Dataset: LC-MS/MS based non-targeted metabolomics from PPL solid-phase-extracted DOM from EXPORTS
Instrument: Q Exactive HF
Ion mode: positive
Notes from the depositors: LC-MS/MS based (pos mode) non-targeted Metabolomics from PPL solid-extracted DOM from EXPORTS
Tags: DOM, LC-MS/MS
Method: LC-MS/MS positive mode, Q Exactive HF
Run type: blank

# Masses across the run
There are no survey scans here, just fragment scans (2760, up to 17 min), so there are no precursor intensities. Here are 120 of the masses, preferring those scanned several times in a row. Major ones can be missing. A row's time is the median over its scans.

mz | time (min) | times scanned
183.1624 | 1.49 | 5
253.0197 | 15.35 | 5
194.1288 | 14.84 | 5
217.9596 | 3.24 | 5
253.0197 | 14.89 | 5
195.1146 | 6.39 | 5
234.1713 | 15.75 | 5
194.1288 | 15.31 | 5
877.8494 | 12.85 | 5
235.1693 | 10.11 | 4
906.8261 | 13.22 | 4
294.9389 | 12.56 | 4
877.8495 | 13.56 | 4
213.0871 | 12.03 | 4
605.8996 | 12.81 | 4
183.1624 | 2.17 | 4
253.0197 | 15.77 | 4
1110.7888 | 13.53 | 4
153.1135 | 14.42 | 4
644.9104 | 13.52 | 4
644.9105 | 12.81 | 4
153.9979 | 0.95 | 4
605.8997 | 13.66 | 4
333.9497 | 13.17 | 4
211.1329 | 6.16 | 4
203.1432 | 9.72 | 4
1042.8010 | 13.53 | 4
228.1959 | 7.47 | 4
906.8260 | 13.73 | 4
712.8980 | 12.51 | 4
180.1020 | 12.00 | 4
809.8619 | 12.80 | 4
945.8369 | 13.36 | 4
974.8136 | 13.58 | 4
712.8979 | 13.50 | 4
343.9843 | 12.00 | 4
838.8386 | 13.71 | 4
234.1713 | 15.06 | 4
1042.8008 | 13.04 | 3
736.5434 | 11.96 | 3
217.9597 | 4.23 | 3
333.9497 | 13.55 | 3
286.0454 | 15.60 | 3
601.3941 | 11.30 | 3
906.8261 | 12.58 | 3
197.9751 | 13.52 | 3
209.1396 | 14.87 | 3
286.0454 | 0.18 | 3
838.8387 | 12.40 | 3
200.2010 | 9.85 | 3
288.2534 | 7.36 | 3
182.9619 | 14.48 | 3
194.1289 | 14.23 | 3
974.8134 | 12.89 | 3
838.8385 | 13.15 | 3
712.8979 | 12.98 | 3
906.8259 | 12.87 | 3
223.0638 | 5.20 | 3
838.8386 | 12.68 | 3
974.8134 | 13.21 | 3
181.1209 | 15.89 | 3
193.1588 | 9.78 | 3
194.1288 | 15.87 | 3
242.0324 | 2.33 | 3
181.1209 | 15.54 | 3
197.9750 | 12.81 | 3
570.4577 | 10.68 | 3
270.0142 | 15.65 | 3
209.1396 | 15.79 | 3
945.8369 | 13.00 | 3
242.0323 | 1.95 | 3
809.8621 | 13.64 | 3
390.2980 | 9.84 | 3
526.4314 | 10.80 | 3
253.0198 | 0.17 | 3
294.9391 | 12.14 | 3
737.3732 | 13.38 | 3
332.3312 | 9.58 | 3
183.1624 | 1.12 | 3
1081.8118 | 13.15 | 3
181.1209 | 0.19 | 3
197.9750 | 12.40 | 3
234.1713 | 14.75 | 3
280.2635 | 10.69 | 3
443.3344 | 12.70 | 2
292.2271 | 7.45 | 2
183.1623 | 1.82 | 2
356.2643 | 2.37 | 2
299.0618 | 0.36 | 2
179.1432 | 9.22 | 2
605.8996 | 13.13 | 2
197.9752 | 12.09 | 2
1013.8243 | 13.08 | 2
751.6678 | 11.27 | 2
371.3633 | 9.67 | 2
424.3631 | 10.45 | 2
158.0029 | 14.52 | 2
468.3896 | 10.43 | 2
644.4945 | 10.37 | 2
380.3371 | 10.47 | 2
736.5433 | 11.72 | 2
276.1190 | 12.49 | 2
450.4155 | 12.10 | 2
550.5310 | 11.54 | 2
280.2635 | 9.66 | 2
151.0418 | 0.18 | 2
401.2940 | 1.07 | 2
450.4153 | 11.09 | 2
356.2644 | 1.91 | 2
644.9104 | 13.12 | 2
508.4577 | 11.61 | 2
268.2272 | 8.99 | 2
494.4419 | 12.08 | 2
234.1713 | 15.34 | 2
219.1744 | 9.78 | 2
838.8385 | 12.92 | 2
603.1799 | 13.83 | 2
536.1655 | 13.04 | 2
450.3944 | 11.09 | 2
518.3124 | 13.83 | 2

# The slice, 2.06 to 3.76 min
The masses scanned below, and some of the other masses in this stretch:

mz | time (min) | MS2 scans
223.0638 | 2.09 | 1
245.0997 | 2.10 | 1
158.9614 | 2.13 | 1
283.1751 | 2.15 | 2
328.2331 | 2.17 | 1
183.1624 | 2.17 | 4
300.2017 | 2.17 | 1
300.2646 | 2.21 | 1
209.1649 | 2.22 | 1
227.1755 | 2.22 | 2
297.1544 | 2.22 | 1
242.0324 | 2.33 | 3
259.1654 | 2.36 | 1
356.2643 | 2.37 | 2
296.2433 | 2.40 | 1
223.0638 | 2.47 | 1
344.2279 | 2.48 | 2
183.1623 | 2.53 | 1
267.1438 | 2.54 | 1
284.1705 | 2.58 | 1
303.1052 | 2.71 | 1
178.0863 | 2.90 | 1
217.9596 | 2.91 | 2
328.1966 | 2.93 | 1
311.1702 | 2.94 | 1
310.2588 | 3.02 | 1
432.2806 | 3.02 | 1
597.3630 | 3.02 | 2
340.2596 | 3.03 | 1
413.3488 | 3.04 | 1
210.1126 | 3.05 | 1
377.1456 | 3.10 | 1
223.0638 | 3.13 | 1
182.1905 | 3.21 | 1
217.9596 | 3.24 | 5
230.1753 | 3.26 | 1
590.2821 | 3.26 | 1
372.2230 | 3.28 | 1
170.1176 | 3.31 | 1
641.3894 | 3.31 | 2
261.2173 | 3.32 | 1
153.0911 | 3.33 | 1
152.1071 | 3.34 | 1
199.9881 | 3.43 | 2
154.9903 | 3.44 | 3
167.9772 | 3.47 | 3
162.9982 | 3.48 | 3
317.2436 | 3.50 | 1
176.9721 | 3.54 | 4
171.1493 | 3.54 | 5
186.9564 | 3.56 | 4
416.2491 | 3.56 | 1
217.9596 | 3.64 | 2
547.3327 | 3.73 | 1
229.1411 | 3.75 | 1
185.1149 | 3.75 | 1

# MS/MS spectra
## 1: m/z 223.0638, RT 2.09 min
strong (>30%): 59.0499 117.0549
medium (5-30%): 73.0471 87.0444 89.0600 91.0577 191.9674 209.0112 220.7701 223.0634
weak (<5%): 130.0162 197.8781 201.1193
Small ions: 117.0549 C5H9O3+, 89.0600 C4H9O2+, 87.0444 C4H7O2+. No confident formula. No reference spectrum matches.

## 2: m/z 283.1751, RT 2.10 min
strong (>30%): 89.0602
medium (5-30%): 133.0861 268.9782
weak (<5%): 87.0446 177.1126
The ion is C12H27O7+. Likely class: Organooxygen compounds.
Peak formulas, by exact mass: 89.0602 C4H9O2+; 133.0861 C6H13O3+

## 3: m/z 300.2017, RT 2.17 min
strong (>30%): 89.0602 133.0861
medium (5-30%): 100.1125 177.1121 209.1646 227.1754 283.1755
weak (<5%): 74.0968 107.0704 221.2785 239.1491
C12H26O7, seen as [M+NH4]+; assigned to Hexaethylene glycol, OCCOCCOCCOCCOCCOCCO.
Chance of each structure for C12H26O7 [M+NH4]+: Hexaethylene glycol, OCCOCCOCCOCCOCCOCCO: 91%; not listed: 9%
Peak formulas, by exact mass: 89.0602 C4H9O2+ (*CCOCCO); 133.0861 C6H13O3+ (*CCOCCOCCO); 283.1755 C12H27O7+ (loss of NH3)

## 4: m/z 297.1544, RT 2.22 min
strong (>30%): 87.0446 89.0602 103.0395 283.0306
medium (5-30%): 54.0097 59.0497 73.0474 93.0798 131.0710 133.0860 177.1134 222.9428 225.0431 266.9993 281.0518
Likely formula C12H24O8 ([M+H]+, ion C12H25O8+).
Peak formulas, by exact mass: 59.0497 C3H7O+; 87.0446 C4H7O2+; 89.0602 C4H9O2+; 103.0395 C4H7O3+; 131.0710 C6H11O3+; 133.0860 C6H13O3+; 177.1134 C8H17O4+

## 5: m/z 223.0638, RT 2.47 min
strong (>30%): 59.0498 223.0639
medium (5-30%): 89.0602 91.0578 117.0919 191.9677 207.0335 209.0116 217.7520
Small ions: 117.0919 C6H13O2+, 89.0602 C4H9O2+, 59.0498 C3H7O+. No confident formula. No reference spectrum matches.

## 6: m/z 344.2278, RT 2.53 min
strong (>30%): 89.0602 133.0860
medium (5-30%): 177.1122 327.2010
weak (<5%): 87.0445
C14H30O8, seen as [M+NH4]+; assigned to heptaethylene glycol, OCCOCCOCCOCCOCCOCCOCCO. Likely class: Organooxygen compounds.
Chance of each structure for C14H30O8 [M+NH4]+: heptaethylene glycol, OCCOCCOCCOCCOCCOCCOCCO: 96%; not listed: 4%
Peak formulas, by exact mass: 89.0602 C4H9O2+ (*CCOCCO); 133.0860 C6H13O3+ (*CCOCCOCCO); 177.1122 C8H17O4+ (*CCOCCOCCOCCO)

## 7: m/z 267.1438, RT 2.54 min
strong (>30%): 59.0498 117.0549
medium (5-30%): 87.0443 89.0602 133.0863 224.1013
Likely formula C11H22O7 ([M+H]+, ion C11H23O7+). Likely class: Carboxylic acids and derivatives.
Chance of each structure for C11H22O7 [M+H]+: COC(=O)COCCOCCOCCOCCO: 26%; not listed: 74%
Peak formulas, by exact mass: 59.0498 C3H7O+; 87.0443 C4H7O2+; 89.0602 C4H9O2+; 117.0549 C5H9O3+; 133.0863 C6H13O3+

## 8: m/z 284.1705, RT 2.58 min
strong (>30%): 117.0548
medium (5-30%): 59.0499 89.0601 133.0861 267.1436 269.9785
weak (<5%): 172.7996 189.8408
Comes out with scan 7, and together they fit one molecule, C11H22O7, as [M+H]+ there and [M+NH4]+ here. [M+NH4]+ of C11H22O7; best candidate, uncertain: COC(=O)COCCOCCOCCOCCO.
Chance of each structure for C11H22O7 [M+NH4]+: COC(=O)COCCOCCOCCOCCO: 66%; not listed: 34%
Peak formulas, by exact mass: 59.0499 C3H7O+; 89.0601 C4H9O2+; 117.0548 C5H9O3+; 133.0861 C6H13O3+

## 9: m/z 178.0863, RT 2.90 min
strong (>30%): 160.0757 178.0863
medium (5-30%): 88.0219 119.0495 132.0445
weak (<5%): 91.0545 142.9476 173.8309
The ion is C10H12NO2+.
Chance of each structure for C10H11NO2 [M+H]+: 2-oxo-N-(p-tolyl)propanamide, CC(=O)C(=O)Nc1ccc(C)cc1: 6%; 5-Hydroxytryptophol, OCCc1c[nH]c2ccc(O)cc12: 5%; not listed: 89%
Peak formulas, by exact mass: 119.0495 C8H7O+ (loss of C2H5NO); 132.0445 C8H6NO+ (loss of C2H6O); 160.0757 C10H10NO+ (loss of H2O); 178.0863 C10H12NO2+ (precursor)

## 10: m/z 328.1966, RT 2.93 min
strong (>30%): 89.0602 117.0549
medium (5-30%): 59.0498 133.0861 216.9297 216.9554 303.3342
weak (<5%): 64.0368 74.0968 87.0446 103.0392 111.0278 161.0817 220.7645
Likely formula C13H26O8 ([M+NH4]+, ion C13H30NO8+).
Chance of each structure for C13H26O8 [M+NH4]+: COC(=O)COCCOCCOCCOCCOCCO: 23%; not listed: 77%
Peak formulas, by exact mass: 59.0498 C3H7O+; 87.0446 C4H7O2+; 89.0602 C4H9O2+; 103.0392 C4H7O3+; 117.0549 C5H9O3+; 133.0861 C6H13O3+; 161.0817 C7H13O4+

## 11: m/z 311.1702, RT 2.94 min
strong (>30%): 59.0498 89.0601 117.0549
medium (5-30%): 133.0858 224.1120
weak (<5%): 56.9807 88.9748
Appears at about the same time as scan 10, and the two masses fit one molecule, C13H26O8, as [M+NH4]+ there and [M+H]+ here. [M+H]+ of C13H26O8; best candidate, uncertain: COC(=O)COCCOCCOCCOCCOCCO. Likely class: Carboxylic acids and derivatives.
Chance of each structure for C13H26O8 [M+H]+: COC(=O)COCCOCCOCCOCCOCCO: 61%; not listed: 39%
Peak formulas, by exact mass: 59.0498 C3H7O+; 89.0601 C4H9O2+; 117.0549 C5H9O3+; 133.0858 C6H13O3+

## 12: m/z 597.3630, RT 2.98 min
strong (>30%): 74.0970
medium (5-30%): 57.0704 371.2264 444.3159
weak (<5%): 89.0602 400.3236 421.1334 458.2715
Small ions: 74.0970 C4H12N+, 57.0704 C4H9+. No confident formula. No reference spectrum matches.

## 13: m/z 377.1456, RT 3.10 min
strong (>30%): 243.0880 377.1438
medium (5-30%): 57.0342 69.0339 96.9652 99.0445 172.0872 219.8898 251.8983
Tentative: Riboflavin (C17H20N4O6, [M+H]+), n1c2n(CC(O)C(O)C(O)CO)c3cc(C)c(C)cc3nc-2c(=O)[nH]c1=O, or a close isomer. (Organoheterocyclic compounds / Pteridines and derivatives).
Peak formulas, by exact mass: 57.0342 C3H5O+; 69.0339 C4H5O+; 99.0445 C5H7O2+; 172.0872 C10H10N3+; 377.1438 C17H21N4O6+ (precursor)

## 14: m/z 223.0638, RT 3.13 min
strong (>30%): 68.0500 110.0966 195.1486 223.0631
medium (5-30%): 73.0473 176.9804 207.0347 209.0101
Small ions: 68.0500 C4H6N+. No confident formula. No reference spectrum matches.

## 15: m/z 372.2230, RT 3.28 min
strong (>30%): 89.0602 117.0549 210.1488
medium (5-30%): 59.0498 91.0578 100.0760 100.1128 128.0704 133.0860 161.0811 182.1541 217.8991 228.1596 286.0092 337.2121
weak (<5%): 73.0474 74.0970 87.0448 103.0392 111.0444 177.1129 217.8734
The ion is C15H34NO9+. Likely class: Carboxylic acids and derivatives.
Peak formulas, by exact mass: 59.0498 C3H7O+; 87.0448 C4H7O2+; 89.0602 C4H9O2+; 111.0444 C6H7O2+; 117.0549 C5H9O3+; 133.0860 C6H13O3+; 161.0811 C7H13O4+; 182.1541 C11H20NO+; 210.1488 C12H20NO2+; 228.1596 C12H22NO3+

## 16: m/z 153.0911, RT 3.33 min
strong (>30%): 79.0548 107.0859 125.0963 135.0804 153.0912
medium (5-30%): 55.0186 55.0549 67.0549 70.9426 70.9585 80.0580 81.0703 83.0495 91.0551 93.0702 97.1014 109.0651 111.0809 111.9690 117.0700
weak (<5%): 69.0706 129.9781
The ion is C9H13O2+.
Peak formulas, by exact mass: 55.0186 C3H3O+ (loss of C6H10O); 55.0549 C4H7+ (loss of C5H6O2); 67.0549 C5H7+ (loss of C4H6O2); 69.0706 C5H9+ (loss of C4H4O2); 79.0548 C6H7+ (loss of C3H6O2); 81.0703 C6H9+ (loss of C3H4O2); 83.0495 C5H7O+ (loss of C4H6O); 91.0551 C7H7+ (loss of C2H6O2); 93.0702 C7H9+ (loss of C2H4O2); 97.1014 C7H13+ (loss of C2O2); 107.0859 C8H11+ (loss of CH2O2); 109.0651 C7H9O+ (loss of C2H4O); 111.0809 C7H11O+ (loss of C2H2O); 117.0700 C9H9+ (loss of 2 H2O); 125.0963 C8H13O+ (loss of CO); 135.0804 C9H11O+ (loss of H2O); 153.0912 C9H13O2+ (precursor)

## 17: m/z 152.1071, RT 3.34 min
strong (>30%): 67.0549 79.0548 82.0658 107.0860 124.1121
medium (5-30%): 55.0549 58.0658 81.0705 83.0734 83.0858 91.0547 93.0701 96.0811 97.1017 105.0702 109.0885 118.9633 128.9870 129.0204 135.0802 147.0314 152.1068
The ion is C9H14NO+.
Peak formulas, by exact mass: 55.0549 C4H7+ (loss of C5H7NO); 58.0658 C3H8N+ (loss of C6H6O); 67.0549 C5H7+ (loss of C4H7NO); 79.0548 C6H7+ (loss of C3H7NO); 81.0705 C6H9+ (loss of C3H5NO); 82.0658 C5H8N+ (loss of C4H6O); 83.0858 C6H11+ (loss of C3H3NO); 91.0547 C7H7+ (loss of C2H7NO); 93.0701 C7H9+ (loss of C2H5NO); 96.0811 C6H10N+ (loss of C3H4O); 97.1017 C7H13+ (loss of C2HNO); 105.0702 C8H9+ (loss of CH5NO); 107.0860 C8H11+ (loss of CH3NO); 124.1121 C8H14N+ (loss of CO); 135.0802 C9H11O+ (loss of NH3); 152.1068 C9H14NO+ (precursor)

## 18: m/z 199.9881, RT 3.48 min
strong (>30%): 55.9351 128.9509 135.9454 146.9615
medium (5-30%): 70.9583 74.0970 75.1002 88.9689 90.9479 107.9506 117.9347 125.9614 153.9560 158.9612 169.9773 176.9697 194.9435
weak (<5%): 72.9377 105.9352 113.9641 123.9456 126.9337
Likely inorganic or metal-containing ion.

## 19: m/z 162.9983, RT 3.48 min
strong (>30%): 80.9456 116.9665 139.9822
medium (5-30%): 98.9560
Likely inorganic or metal-containing ion.

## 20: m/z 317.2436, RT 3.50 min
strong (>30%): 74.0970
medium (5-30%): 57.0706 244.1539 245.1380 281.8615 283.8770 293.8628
Tentative composition C16H33N2O4+.
Peak formulas, by exact mass: 57.0706 C4H9+; 74.0970 C4H12N+

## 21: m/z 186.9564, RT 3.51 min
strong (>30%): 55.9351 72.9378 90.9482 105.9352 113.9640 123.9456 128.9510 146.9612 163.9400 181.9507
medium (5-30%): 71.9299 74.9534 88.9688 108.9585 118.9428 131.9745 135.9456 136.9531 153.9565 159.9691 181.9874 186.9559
Likely inorganic or metal-containing ion.

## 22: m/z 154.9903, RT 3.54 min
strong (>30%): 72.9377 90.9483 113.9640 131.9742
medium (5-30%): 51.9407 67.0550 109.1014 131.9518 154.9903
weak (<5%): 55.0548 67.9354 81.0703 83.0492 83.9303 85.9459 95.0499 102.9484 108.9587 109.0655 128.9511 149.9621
Likely inorganic or metal-containing ion.

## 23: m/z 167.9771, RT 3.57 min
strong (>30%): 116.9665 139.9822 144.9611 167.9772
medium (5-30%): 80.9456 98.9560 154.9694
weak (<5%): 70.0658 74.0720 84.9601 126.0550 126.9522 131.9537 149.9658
Likely inorganic or metal-containing ion.

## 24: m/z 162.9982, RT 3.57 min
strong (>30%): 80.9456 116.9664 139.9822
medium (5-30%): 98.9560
Likely inorganic or metal-containing ion.

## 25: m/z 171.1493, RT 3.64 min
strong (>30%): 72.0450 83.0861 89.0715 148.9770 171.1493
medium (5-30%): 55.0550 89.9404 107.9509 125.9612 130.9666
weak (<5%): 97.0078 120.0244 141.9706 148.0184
Likely formula C9H18N2O ([M+H]+, ion C9H19N2O+).
Chance of each structure for C9H18N2O [M+H]+: 3-Cyclohexyl-1,1-dimethylurea, CN(C)C(=O)NC1CCCCC1: 50%; not listed: 50%
Peak formulas, by exact mass: 55.0550 C4H7+; 72.0450 C3H6NO+ (loss of C6H13N); 83.0861 C6H11+ (loss of C3H8N2O); 89.0715 C3H9N2O+ (loss of C6H10); 171.1493 C9H19N2O+ (precursor)

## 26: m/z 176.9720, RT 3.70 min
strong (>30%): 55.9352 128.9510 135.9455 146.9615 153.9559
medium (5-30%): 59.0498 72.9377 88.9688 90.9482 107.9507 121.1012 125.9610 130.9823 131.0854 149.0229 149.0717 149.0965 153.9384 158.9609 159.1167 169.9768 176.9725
Likely inorganic or metal-containing ion.

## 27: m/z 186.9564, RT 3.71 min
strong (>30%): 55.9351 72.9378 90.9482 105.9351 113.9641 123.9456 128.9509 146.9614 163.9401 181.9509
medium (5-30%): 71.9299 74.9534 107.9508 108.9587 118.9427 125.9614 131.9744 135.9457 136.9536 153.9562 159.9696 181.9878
Likely inorganic or metal-containing ion.

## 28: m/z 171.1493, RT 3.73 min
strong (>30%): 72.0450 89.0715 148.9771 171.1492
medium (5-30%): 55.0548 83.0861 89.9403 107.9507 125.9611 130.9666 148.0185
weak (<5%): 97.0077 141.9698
Likely formula C9H18N2O ([M+H]+, ion C9H19N2O+).
Chance of each structure for C9H18N2O [M+H]+: 3-Cyclohexyl-1,1-dimethylurea, CN(C)C(=O)NC1CCCCC1: 50%; not listed: 50%
Peak formulas, by exact mass: 55.0548 C4H7+; 72.0450 C3H6NO+ (loss of C6H13N); 83.0861 C6H11+ (loss of C3H8N2O); 89.0715 C3H9N2O+ (loss of C6H10); 171.1492 C9H19N2O+ (precursor)

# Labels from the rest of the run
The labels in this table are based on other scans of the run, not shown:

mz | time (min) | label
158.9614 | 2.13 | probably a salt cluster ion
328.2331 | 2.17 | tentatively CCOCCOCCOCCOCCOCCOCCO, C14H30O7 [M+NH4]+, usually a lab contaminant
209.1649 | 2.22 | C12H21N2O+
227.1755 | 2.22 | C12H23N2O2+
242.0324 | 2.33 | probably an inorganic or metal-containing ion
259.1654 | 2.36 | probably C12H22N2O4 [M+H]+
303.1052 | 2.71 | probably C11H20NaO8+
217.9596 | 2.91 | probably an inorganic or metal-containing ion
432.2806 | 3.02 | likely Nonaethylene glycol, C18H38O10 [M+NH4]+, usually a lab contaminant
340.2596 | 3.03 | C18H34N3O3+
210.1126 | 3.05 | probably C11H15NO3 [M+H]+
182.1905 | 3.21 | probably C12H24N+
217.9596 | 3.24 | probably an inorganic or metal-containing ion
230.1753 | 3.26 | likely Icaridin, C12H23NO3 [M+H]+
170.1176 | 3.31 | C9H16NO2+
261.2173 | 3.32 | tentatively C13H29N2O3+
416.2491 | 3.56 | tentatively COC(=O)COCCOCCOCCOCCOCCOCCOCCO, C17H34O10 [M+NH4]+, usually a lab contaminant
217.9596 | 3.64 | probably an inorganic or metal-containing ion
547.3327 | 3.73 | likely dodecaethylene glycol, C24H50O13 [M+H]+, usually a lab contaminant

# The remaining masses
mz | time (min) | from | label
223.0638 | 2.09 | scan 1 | not assigned
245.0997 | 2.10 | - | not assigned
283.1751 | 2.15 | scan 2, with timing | probably [M+H]+ of the molecule that gives 300.2017 (Hexaethylene glycol), usually a lab contaminant
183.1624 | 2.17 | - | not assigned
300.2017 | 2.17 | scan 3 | Hexaethylene glycol, C12H26O7 [M+NH4]+, usually a lab contaminant
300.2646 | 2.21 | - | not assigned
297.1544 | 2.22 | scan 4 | probably C12H24O8 [M+H]+
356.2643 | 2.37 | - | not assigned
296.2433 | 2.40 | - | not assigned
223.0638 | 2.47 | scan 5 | not assigned
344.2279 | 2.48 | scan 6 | heptaethylene glycol, C14H30O8 [M+NH4]+, usually a lab contaminant
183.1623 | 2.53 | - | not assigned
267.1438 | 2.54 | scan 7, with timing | probably [M+H]+ of the molecule that gives 284.1705 (tentatively COC(=O)COCCOCCOCCOCCO), usually a lab contaminant
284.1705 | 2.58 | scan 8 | tentatively COC(=O)COCCOCCOCCOCCO, C11H22O7 [M+NH4]+, usually a lab contaminant
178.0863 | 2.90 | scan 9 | C10H12NO2+
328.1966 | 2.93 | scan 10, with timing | probably [M+NH4]+ of the molecule that gives 311.1702 (tentatively COC(=O)COCCOCCOCCOCCOCCO), usually a lab contaminant
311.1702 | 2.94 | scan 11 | tentatively COC(=O)COCCOCCOCCOCCOCCO, C13H26O8 [M+H]+, usually a lab contaminant
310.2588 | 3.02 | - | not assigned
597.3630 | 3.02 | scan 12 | not assigned
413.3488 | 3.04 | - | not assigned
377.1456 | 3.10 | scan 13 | tentatively Riboflavin or an isomer, C17H20N4O6 [M+H]+
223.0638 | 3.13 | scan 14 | not assigned
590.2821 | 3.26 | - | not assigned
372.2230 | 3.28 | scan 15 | C15H34NO9+, in a PEG-type series, so probably a contaminant
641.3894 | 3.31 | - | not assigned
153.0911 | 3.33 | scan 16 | C9H13O2+
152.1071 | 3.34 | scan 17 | C9H14NO+
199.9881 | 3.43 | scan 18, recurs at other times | probably an inorganic or metal-containing ion (perhaps background, or a peak's tail)
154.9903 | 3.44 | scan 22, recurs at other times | probably an inorganic or metal-containing ion (perhaps background, or a peak's tail)
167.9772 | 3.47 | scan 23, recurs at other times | probably an inorganic or metal-containing ion (perhaps background, or a peak's tail)
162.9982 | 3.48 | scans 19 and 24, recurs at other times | probably an inorganic or metal-containing ion (perhaps background, or a peak's tail)
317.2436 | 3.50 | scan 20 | tentatively C16H33N2O4+
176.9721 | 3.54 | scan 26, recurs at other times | probably an inorganic or metal-containing ion (perhaps background, or a peak's tail)
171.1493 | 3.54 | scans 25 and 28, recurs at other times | probably C9H18N2O [M+H]+ (perhaps background, or a peak's tail)
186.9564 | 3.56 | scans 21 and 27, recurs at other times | probably an inorganic or metal-containing ion (perhaps background, or a peak's tail)
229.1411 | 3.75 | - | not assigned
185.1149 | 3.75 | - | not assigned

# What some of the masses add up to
- At 2.17 min, 2 masses probably come from one molecule, Hexaethylene glycol (C12H26O7), usually a lab contaminant: 300.2017 [M+NH4]+ and 283.1751 [M+H]+.
- At 2.58 min, 2 masses probably come from one molecule, tentatively COC(=O)COCCOCCOCCOCCO (C11H22O7), usually a lab contaminant: 284.1705 [M+NH4]+ and 267.1438 [M+H]+.
- At 2.94 min, 2 masses probably come from one molecule, tentatively COC(=O)COCCOCCOCCOCCOCCO (C13H26O8), usually a lab contaminant: 311.1702 [M+H]+ and 328.1966 [M+NH4]+.